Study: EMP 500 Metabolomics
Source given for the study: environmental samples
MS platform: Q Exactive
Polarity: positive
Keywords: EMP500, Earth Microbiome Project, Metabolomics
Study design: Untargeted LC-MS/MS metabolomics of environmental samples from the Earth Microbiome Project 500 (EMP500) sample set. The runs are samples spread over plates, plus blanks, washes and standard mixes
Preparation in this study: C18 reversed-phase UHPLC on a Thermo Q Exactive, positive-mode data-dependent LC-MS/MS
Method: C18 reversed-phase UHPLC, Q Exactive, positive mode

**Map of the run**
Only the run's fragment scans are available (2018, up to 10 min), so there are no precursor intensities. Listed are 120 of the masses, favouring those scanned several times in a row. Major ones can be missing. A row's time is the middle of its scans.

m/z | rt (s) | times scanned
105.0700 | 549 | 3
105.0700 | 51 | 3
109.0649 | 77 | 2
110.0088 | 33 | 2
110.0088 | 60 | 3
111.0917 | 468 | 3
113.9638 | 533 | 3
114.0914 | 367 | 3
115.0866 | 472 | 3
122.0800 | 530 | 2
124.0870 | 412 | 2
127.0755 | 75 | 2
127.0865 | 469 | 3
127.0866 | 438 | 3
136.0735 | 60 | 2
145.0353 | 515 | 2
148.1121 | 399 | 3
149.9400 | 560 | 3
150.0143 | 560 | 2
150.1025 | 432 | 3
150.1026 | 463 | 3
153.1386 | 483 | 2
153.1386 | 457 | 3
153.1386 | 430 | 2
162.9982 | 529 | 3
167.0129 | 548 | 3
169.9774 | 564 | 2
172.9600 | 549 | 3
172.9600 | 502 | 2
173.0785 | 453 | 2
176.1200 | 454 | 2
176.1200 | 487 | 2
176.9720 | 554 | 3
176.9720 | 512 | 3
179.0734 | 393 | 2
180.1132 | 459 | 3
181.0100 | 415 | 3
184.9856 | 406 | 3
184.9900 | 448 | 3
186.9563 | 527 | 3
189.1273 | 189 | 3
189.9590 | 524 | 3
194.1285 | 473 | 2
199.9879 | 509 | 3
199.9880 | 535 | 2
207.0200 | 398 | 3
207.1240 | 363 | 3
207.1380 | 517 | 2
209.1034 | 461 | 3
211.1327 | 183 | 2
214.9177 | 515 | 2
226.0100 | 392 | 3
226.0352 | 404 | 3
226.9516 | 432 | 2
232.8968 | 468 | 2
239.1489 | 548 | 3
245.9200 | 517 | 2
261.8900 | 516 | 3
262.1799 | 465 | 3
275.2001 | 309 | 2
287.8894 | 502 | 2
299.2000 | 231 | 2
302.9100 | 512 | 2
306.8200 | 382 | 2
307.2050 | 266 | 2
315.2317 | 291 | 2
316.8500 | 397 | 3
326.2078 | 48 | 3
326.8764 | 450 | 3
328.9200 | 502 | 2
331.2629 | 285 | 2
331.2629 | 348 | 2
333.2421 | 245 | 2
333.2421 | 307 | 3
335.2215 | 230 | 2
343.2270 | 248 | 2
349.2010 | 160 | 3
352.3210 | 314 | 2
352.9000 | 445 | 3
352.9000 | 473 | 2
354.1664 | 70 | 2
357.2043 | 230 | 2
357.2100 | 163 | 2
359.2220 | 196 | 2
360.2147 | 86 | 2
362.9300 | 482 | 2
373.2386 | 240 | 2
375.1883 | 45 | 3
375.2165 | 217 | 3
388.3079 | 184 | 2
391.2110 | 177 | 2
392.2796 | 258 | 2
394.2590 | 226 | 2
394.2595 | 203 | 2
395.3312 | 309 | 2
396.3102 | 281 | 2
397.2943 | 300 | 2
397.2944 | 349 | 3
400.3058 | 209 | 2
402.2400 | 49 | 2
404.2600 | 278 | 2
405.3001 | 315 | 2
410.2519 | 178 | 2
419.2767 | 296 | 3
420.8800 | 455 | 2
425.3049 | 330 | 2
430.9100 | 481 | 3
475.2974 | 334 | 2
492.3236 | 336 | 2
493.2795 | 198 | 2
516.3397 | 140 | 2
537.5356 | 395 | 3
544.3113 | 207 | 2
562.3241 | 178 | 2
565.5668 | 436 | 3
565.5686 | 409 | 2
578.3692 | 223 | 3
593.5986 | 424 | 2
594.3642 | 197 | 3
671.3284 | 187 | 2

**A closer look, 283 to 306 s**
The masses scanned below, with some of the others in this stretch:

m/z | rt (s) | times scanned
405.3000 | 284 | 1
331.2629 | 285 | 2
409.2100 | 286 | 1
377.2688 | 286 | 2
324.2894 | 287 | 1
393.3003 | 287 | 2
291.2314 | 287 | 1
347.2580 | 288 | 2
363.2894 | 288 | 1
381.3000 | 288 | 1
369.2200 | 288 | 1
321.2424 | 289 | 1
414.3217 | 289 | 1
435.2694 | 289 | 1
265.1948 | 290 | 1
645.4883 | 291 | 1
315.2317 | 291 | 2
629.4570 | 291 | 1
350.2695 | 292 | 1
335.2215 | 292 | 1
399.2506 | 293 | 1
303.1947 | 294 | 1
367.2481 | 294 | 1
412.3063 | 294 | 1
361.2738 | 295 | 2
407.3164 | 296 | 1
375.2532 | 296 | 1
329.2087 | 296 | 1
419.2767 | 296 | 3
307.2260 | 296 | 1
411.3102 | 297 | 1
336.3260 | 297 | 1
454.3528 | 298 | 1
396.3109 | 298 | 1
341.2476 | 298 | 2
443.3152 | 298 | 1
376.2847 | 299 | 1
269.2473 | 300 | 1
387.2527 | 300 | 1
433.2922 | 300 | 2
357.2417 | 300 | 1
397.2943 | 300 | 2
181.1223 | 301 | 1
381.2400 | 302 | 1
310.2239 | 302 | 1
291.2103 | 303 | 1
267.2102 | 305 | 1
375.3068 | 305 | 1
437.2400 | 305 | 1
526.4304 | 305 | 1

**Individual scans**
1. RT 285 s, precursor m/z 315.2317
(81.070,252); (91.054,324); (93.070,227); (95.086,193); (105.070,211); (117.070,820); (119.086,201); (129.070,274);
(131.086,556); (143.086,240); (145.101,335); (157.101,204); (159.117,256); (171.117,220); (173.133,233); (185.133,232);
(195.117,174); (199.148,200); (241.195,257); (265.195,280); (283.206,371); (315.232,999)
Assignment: Composition C21H31O2+; not identified further. Estimated probability 1.00.
Peak assignments: 81.070 = C6H9+; 91.054 = C7H7+; 93.070 = C7H9+; 95.086 = C7H11+; 105.070 = C8H9+; 117.070 = C9H9+; 119.086 = C9H11+; 129.070 = C10H9+; 143.086 = C11H11+; 157.101 = C12H13+; 159.117 = C12H15+; 171.117 = C13H15+; 173.133 = C13H17+; 185.133 = C14H17+; 199.148 = C15H19+; 241.195 = C18H25+ (loss of C3H6O2); 265.195 = C20H25+; 283.206 = C20H27O+ (loss of CH4O); 315.232 = C21H31O2+ (precursor)

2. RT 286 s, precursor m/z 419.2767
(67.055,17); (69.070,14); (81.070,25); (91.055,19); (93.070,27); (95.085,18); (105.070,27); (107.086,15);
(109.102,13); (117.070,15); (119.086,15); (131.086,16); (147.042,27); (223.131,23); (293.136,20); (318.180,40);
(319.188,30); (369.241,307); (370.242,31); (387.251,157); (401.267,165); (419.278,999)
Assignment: Likely formula C23H40O5 ([M+Na]+, ion C23H40NaO5+). Estimated probability 0.93.
Peak assignments: 67.055 = C5H7+; 69.070 = C5H9+; 81.070 = C6H9+; 91.055 = C7H7+; 93.070 = C7H9+; 95.085 = C7H11+; 105.070 = C8H9+; 107.086 = C8H11+; 109.102 = C8H13+; 117.070 = C9H9+; 119.086 = C9H11+; 147.042 = C7H8NaO2+; 223.131 = C11H20NaO3+; 293.136 = C14H22NaO5+; 318.180 = C17H27NaO4+•; 319.188 = C17H28NaO4+; 387.251 = C22H36NaO4+ (loss of CH4O); 401.267 = C23H38NaO4+ (loss of H2O); 419.278 = C23H40NaO5+ (precursor)

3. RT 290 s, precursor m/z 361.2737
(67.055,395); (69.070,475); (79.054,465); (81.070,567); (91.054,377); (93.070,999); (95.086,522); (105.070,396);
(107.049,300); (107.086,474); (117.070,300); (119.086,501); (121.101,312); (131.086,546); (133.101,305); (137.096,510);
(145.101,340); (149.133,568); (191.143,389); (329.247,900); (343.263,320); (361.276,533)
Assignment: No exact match. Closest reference: FA 20:4;O ([M+H-H2O]+ 303.2319), shifted by +58.0419 (+C3H6O). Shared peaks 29, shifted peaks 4. That gives C23H37O3+. Treat the relationship as a lead only.
Peak assignments: 67.055 = C5H7+; 69.070 = C5H9+; 79.054 = C6H7+; 81.070 = C6H9+; 91.054 = C7H7+; 93.070 = C7H9+; 95.086 = C7H11+; 105.070 = C8H9+; 107.086 = C8H11+; 117.070 = C9H9+; 119.086 = C9H11+; 137.096 = C9H13O+; 149.133 = C11H17+; 191.143 = C13H19O+; 343.263 = C23H35O2+ (loss of H2O); 361.276 = C23H37O3+ (precursor)

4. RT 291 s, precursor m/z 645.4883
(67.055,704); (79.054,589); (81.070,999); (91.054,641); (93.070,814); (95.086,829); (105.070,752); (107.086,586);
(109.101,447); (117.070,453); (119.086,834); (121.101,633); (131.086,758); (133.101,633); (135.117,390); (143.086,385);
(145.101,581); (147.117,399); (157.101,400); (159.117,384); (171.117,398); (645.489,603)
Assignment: Fragments with one fitting formula: 171.117 C13H15+, 159.117 C12H15+, 157.101 C12H13+, 147.117 C11H15+, 143.086 C11H11+, 135.117 C10H15+, 119.086 C9H11+, 117.070 C9H9+, 109.101 C8H13+, 107.086 C8H11+, 105.070 C8H9+, 95.086 C7H11+, 93.070 C7H9+, 91.054 C7H7+, 81.070 C6H9+, 79.054 C6H7+, 67.055 C5H7+. Often a marker: 91.054 (benzyl or tropylium); isomers are possible. Formula candidates: C43H65O4+ 0.38. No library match.

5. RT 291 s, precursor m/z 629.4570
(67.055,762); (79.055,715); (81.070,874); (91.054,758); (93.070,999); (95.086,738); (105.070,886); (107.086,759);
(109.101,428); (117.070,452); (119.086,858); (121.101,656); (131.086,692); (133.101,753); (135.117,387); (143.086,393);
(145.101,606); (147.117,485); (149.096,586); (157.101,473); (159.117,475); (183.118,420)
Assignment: Fragments with one fitting formula: 159.117 C12H15+, 157.101 C12H13+, 147.117 C11H15+, 143.086 C11H11+, 135.117 C10H15+, 119.086 C9H11+, 117.070 C9H9+, 109.101 C8H13+, 107.086 C8H11+, 105.070 C8H9+, 95.086 C7H11+, 93.070 C7H9+, 91.054 C7H7+, 81.070 C6H9+, 79.055 C6H7+, 67.055 C5H7+. Often a marker: 91.054 (benzyl or tropylium); isomers are possible. Formula candidates: C42H61O4+ 0.50. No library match.

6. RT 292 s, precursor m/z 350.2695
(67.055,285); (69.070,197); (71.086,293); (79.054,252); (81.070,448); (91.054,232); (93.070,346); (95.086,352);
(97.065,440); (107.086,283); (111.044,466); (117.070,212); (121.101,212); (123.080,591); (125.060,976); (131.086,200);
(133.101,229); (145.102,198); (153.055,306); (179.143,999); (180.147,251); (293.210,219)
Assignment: Formula candidates: C21H36NO3+ 0.85. Top candidate: [M+H]+ of C21H35NO3. Assuming C21H36NO3+: assigned product ions: 293.210 C18H29O3+, 179.143 C12H19O+, 153.055 C8H9O3+, 125.060 C7H9O2+, 123.080 C8H11O+, 117.070 C9H9+, 111.044 C6H7O2+, 107.086 C8H11+, 97.065 C6H9O+, 95.086 C7H11+, 93.070 C7H9+, 91.054 C7H7+, 81.070 C6H9+, 79.054 C6H7+, 71.086 C5H11+, 69.070 C5H9+, 67.055 C5H7+. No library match.

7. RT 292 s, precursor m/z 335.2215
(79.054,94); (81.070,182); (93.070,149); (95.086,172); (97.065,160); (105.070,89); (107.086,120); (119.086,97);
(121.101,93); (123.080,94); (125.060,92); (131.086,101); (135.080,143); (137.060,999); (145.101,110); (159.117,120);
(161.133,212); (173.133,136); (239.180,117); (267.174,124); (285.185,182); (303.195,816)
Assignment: Likely formula C20H30O4 ([M+H]+, ion C20H31O4+). Estimated probability 0.90.
Peak assignments: 79.054 = C6H7+; 81.070 = C6H9+; 93.070 = C7H9+; 95.086 = C7H11+; 97.065 = C6H9O+; 105.070 = C8H9+; 107.086 = C8H11+; 119.086 = C9H11+; 123.080 = C8H11O+; 125.060 = C7H9O2+; 135.080 = C9H11O+; 137.060 = C8H9O2+; 159.117 = C12H15+; 161.133 = C12H17+; 173.133 = C13H17+; 239.180 = C18H23+; 267.174 = C19H23O+; 285.185 = C19H25O2+; 303.195 = C19H27O3+ (loss of CH4O)

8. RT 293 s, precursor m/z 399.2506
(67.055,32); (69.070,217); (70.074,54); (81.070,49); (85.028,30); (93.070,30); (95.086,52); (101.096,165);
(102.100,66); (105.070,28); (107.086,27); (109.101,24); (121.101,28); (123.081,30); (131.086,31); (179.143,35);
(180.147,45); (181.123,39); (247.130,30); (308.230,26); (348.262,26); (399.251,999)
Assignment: Ion formula probably C23H36NaO4+. Estimated probability 0.68.
Peak assignments: 67.055 = C5H7+; 69.070 = C5H9+; 81.070 = C6H9+; 85.028 = C4H5O2+; 93.070 = C7H9+; 95.086 = C7H11+; 101.096 = C6H13O+; 105.070 = C8H9+; 107.086 = C8H11+; 109.101 = C8H13+; 123.081 = C8H11O+; 179.143 = C12H19O+; 181.123 = C11H17O2+; 247.130 = C13H20NaO3+; 399.251 = C23H36NaO4+ (precursor)

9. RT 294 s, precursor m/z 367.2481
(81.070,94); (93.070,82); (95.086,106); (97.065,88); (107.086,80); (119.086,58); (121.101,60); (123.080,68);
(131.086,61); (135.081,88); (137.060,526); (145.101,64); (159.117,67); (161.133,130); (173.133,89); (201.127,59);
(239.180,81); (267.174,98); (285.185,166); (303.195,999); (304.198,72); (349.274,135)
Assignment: Likely formula C21H34O5 ([M+H]+, ion C21H35O5+). Estimated probability 0.92.
Peak assignments: 81.070 = C6H9+; 93.070 = C7H9+; 95.086 = C7H11+; 97.065 = C6H9O+; 107.086 = C8H11+; 119.086 = C9H11+; 123.080 = C8H11O+; 135.081 = C9H11O+; 137.060 = C8H9O2+; 159.117 = C12H15+; 161.133 = C12H17+; 173.133 = C13H17+; 201.127 = C14H17O+; 239.180 = C18H23+; 267.174 = C19H23O+; 285.185 = C19H25O2+; 303.195 = C19H27O3+

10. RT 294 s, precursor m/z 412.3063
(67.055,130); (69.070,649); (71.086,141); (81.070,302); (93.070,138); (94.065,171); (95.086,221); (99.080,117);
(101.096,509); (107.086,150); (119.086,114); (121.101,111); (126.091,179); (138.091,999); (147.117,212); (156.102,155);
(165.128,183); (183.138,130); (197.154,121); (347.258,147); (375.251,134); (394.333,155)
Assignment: Ion formula probably C23H42NO5+. A better scan would help confirm this. Estimated probability 0.74.
Peak assignments: 67.055 = C5H7+; 69.070 = C5H9+; 71.086 = C5H11+; 81.070 = C6H9+; 93.070 = C7H9+; 94.065 = C6H8N+; 95.086 = C7H11+; 99.080 = C6H11O+; 101.096 = C6H13O+; 107.086 = C8H11+; 119.086 = C9H11+; 126.091 = C7H12NO+; 138.091 = C8H12NO+; 147.117 = C11H15+; 156.102 = C8H14NO2+; 165.128 = C11H17O+; 183.138 = C11H19O2+; 197.154 = C12H21O2+; 347.258 = C22H35O3+

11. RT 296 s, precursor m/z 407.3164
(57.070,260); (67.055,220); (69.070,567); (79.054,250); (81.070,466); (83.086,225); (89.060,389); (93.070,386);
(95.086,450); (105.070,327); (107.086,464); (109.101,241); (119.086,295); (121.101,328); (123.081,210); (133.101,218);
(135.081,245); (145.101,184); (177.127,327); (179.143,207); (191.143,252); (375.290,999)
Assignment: Likely formula C25H42O4 ([M+H]+, ion C25H43O4+). Estimated probability 0.76.
Peak assignments: 57.070 = C4H9+; 67.055 = C5H7+; 69.070 = C5H9+; 79.054 = C6H7+; 81.070 = C6H9+; 83.086 = C6H11+; 93.070 = C7H9+; 95.086 = C7H11+; 105.070 = C8H9+; 107.086 = C8H11+; 109.101 = C8H13+; 119.086 = C9H11+; 123.081 = C8H11O+; 135.081 = C9H11O+; 177.127 = C12H17O+; 179.143 = C12H19O+; 191.143 = C13H19O+; 375.290 = C24H39O3+ (loss of CH4O)

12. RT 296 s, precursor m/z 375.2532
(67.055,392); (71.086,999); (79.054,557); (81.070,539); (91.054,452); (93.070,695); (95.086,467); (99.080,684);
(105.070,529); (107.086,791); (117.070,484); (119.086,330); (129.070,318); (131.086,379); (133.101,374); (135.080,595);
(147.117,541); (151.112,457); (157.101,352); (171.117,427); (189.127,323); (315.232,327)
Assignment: Composition C23H35O4+; not identified further. Estimated probability 0.99.
Peak assignments: 67.055 = C5H7+; 71.086 = C5H11+; 79.054 = C6H7+; 81.070 = C6H9+; 91.054 = C7H7+; 93.070 = C7H9+; 95.086 = C7H11+; 99.080 = C6H11O+; 105.070 = C8H9+; 107.086 = C8H11+; 117.070 = C9H9+; 119.086 = C9H11+; 129.070 = C10H9+; 135.080 = C9H11O+; 147.117 = C11H15+; 151.112 = C10H15O+; 157.101 = C12H13+; 171.117 = C13H15+; 189.127 = C13H17O+; 315.232 = C21H31O2+ (loss of C2H4O2)

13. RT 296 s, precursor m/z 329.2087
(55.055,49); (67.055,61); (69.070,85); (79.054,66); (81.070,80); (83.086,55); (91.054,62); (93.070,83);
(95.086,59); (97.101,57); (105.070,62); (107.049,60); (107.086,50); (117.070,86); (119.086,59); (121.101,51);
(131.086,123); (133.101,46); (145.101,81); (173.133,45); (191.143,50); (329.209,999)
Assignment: Likely formula C19H30O3 ([M+Na]+, ion C19H30NaO3+). Estimated probability 0.70.
Candidates for C19H30O3 [M+Na]+, with the chance of each: 11% CC12CC(O)C3C(CCC4CC(O)CCC43C)C1CCC2=O; 11% 3beta,7alpha-dihydroxy-5alpha-androstan-17-one, CC12CCC3C(C(O)CC4CC(O)CCC43C)C1CCC2=O; 78% other
Peak assignments: 55.055 = C4H7+; 67.055 = C5H7+; 69.070 = C5H9+; 79.054 = C6H7+; 81.070 = C6H9+; 83.086 = C6H11+; 91.054 = C7H7+; 93.070 = C7H9+; 95.086 = C7H11+; 97.101 = C7H13+; 105.070 = C8H9+; 107.049 = C7H7O+; 107.086 = C8H11+; 117.070 = C9H9+; 119.086 = C9H11+; 173.133 = C13H17+; 191.143 = C13H19O+; 329.209 = C19H30NaO3+ (precursor)

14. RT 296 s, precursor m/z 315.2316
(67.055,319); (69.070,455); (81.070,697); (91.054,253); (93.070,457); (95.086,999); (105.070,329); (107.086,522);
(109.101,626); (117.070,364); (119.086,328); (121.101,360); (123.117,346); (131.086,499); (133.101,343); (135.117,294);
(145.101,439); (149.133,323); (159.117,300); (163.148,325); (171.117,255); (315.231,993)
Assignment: Composition C21H31O2+; not identified further. Estimated probability 1.00.
Peak assignments: 67.055 = C5H7+; 69.070 = C5H9+; 81.070 = C6H9+; 91.054 = C7H7+; 93.070 = C7H9+; 95.086 = C7H11+; 105.070 = C8H9+; 107.086 = C8H11+; 109.101 = C8H13+; 117.070 = C9H9+; 119.086 = C9H11+; 123.117 = C9H15+; 135.117 = C10H15+; 149.133 = C11H17+; 159.117 = C12H15+; 163.148 = C12H19+; 171.117 = C13H15+; 315.231 = C21H31O2+ (precursor)

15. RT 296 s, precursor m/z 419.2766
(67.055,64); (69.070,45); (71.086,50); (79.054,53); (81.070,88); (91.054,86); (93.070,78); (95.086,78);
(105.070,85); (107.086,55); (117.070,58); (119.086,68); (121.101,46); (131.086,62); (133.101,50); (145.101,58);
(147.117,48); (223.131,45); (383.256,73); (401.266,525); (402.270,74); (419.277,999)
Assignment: Composition C25H39O5+; not identified further. Estimated probability 0.98.
Peak assignments: 67.055 = C5H7+; 69.070 = C5H9+; 71.086 = C5H11+; 79.054 = C6H7+; 81.070 = C6H9+; 91.054 = C7H7+; 93.070 = C7H9+; 95.086 = C7H11+; 105.070 = C8H9+; 107.086 = C8H11+; 117.070 = C9H9+; 119.086 = C9H11+; 147.117 = C11H15+; 419.277 = C25H39O5+ (precursor)

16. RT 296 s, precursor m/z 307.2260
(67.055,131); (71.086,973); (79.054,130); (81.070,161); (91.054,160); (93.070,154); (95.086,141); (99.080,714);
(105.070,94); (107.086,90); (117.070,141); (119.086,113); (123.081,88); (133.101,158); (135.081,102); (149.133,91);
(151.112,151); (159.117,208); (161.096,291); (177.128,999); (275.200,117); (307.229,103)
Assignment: Elutes with scan 13, and the two masses fit one molecule, C19H30O3, as [M+Na]+ there and [M+H]+ here. That would make the ion C19H31O3+.
Peak assignments: 67.055 = C5H7+; 71.086 = C5H11+; 79.054 = C6H7+; 81.070 = C6H9+; 91.054 = C7H7+; 93.070 = C7H9+; 95.086 = C7H11+; 99.080 = C6H11O+; 105.070 = C8H9+; 107.086 = C8H11+; 117.070 = C9H9+; 119.086 = C9H11+; 123.081 = C8H11O+; 135.081 = C9H11O+; 149.133 = C11H17+; 151.112 = C10H15O+; 159.117 = C12H15+; 161.096 = C11H13O+; 177.128 = C12H17O+; 275.200 = C18H27O2+ (loss of CH4O); 307.229 = C19H31O3+ (precursor)

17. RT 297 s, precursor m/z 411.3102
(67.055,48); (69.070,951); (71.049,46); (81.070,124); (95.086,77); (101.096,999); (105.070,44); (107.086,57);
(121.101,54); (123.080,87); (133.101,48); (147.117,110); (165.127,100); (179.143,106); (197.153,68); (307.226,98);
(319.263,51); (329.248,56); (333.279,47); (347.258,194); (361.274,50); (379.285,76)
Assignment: Ion formula probably C24H43O5+. Estimated probability 0.89.
Peak assignments: 67.055 = C5H7+; 69.070 = C5H9+; 71.049 = C4H7O+; 81.070 = C6H9+; 95.086 = C7H11+; 101.096 = C6H13O+; 105.070 = C8H9+; 107.086 = C8H11+; 123.080 = C8H11O+; 147.117 = C11H15+; 165.127 = C11H17O+; 179.143 = C12H19O+; 197.153 = C12H21O2+; 307.226 = C19H31O3+; 319.263 = C21H35O2+ (loss of C3H8O3); 329.248 = C22H33O2+; 333.279 = C22H37O2+ (loss of C2H6O3); 347.258 = C22H35O3+; 361.274 = C23H37O3+; 379.285 = C23H39O4+ (loss of CH4O)

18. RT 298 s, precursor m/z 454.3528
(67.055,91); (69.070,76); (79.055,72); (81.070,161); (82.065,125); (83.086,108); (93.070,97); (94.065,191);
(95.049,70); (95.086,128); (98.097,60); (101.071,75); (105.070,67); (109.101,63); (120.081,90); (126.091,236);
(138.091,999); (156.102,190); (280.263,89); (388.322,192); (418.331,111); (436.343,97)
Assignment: Composition C26H48NO5+; not identified further. Estimated probability 0.93.
Peak assignments: 67.055 = C5H7+; 69.070 = C5H9+; 79.055 = C6H7+; 81.070 = C6H9+; 82.065 = C5H8N+; 83.086 = C6H11+; 93.070 = C7H9+; 94.065 = C6H8N+; 95.049 = C6H7O+; 95.086 = C7H11+; 98.097 = C6H12N+; 105.070 = C8H9+; 109.101 = C8H13+; 120.081 = C8H10N+; 126.091 = C7H12NO+; 138.091 = C8H12NO+; 156.102 = C8H14NO2+; 280.263 = C18H34NO+; 388.322 = C25H42NO2+; 418.331 = C26H44NO3+ (loss of 2 H2O); 436.343 = C26H46NO4+ (loss of H2O)

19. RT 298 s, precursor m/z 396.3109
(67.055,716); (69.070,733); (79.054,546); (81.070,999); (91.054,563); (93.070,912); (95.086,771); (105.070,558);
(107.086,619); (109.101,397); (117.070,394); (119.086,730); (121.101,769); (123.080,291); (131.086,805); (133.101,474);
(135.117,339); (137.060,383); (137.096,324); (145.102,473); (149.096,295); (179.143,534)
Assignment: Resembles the [M+NH4]+ spectrum of 14-hydroxy-14-(hydroxymethyl)-5,9-dimethyltetracyclo[11.2.1.0,.0,]hexadecane-5-carboxylic acid (CC1(C(=O)O)CCCC2(C)C3CCC4CC3(CCC12)CC4(O)CO, m/z 354.2639); the precursor differs by +C3H6. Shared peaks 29, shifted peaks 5. That gives C23H38O4 ([M+NH4]+). The link is tentative.
Peak assignments: 67.055 = C5H7+; 69.070 = C5H9+; 79.054 = C6H7+; 81.070 = C6H9+; 91.054 = C7H7+; 93.070 = C7H9+; 95.086 = C7H11+; 105.070 = C8H9+; 107.086 = C8H11+; 109.101 = C8H13+; 117.070 = C9H9+; 119.086 = C9H11+; 123.080 = C8H11O+; 135.117 = C10H15+; 137.096 = C9H13O+

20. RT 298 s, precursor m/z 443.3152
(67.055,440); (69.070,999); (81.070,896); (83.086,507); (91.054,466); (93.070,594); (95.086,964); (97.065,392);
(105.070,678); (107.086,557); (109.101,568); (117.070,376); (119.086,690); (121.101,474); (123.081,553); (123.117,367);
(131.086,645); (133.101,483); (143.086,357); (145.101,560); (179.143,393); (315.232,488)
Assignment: Composition C28H43O4+; not identified further. Estimated probability 0.96.
Peak assignments: 67.055 = C5H7+; 69.070 = C5H9+; 81.070 = C6H9+; 83.086 = C6H11+; 91.054 = C7H7+; 93.070 = C7H9+; 95.086 = C7H11+; 97.065 = C6H9O+; 105.070 = C8H9+; 107.086 = C8H11+; 109.101 = C8H13+; 117.070 = C9H9+; 119.086 = C9H11+; 123.081 = C8H11O+; 123.117 = C9H15+; 143.086 = C11H11+; 179.143 = C12H19O+; 315.232 = C21H31O2+

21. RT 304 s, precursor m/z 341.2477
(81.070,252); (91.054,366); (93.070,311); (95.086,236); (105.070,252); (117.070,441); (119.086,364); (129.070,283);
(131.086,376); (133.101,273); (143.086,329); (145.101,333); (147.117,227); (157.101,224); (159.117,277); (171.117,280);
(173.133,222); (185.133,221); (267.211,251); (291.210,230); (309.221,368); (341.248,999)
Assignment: Composition C23H33O2+; not identified further. Estimated probability 1.00.
Peak assignments: 81.070 = C6H9+; 91.054 = C7H7+; 93.070 = C7H9+; 95.086 = C7H11+; 105.070 = C8H9+; 117.070 = C9H9+; 119.086 = C9H11+; 129.070 = C10H9+; 143.086 = C11H11+; 147.117 = C11H15+; 157.101 = C12H13+; 159.117 = C12H15+; 171.117 = C13H15+; 173.133 = C13H17+; 185.133 = C14H17+; 267.211 = C20H27+ (loss of C3H6O2); 291.210 = C22H27+; 309.221 = C22H29O+ (loss of CH4O); 341.248 = C23H33O2+ (precursor)

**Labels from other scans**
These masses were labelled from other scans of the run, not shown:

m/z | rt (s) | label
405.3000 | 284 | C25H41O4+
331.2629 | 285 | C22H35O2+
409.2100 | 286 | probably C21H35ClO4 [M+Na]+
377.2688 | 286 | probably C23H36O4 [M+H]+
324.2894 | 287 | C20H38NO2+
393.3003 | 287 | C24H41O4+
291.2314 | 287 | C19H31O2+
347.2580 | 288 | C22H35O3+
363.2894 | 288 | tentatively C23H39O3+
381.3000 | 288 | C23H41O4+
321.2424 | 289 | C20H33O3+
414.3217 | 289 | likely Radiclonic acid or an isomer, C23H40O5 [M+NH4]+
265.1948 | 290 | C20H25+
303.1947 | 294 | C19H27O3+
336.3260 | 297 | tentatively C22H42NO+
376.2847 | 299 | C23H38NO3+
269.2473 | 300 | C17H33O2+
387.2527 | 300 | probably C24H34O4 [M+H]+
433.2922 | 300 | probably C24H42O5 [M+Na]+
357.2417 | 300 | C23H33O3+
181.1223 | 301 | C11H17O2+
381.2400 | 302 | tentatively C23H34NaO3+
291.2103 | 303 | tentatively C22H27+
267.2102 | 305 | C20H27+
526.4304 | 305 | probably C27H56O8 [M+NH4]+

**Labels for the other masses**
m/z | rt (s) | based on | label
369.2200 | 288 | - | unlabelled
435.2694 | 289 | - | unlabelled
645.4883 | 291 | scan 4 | unlabelled
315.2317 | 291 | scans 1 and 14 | C21H31O2+
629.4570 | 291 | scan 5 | unlabelled
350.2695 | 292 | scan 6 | unlabelled
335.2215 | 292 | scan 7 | probably C20H30O4 [M+H]+
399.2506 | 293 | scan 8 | tentatively C23H36NaO4+
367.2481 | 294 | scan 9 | probably C21H34O5 [M+H]+
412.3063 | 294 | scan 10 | tentatively C23H42NO5+
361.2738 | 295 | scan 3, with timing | probably [M+H-H2O]+ of the molecule that gives 396.3109 (C23H38O4)
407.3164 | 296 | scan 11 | probably C25H42O4 [M+H]+
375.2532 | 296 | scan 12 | C23H35O4+
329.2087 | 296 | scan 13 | probably C19H30O3 [M+Na]+
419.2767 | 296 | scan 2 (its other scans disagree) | probably C23H40O5 [M+Na]+
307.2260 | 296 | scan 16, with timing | probably [M+H]+ of the molecule that gives 329.2087 (C19H30O3)
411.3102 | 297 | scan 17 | tentatively C24H43O5+
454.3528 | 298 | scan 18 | C26H48NO5+
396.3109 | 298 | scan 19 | probably C23H38O4 [M+NH4]+
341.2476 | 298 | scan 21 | C23H33O2+
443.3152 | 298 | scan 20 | C28H43O4+
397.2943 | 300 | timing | probably [M+H]+ of the molecule that gives 419.2767 (C23H40O5)
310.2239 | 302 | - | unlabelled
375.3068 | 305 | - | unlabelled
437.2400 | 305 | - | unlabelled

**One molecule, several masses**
- At 296 s, 2 masses probably come from one molecule, C19H30O3: 329.2087 [M+Na]+ and 307.2260 [M+H]+.
- At 296 s, 2 masses probably come from one molecule, C23H40O5: 419.2767 [M+Na]+ and 397.2943 [M+H]+.
- At 298 s, 2 masses probably come from one molecule, C23H38O4: 396.3109 [M+NH4]+ and 361.2738 [M+H-H2O]+.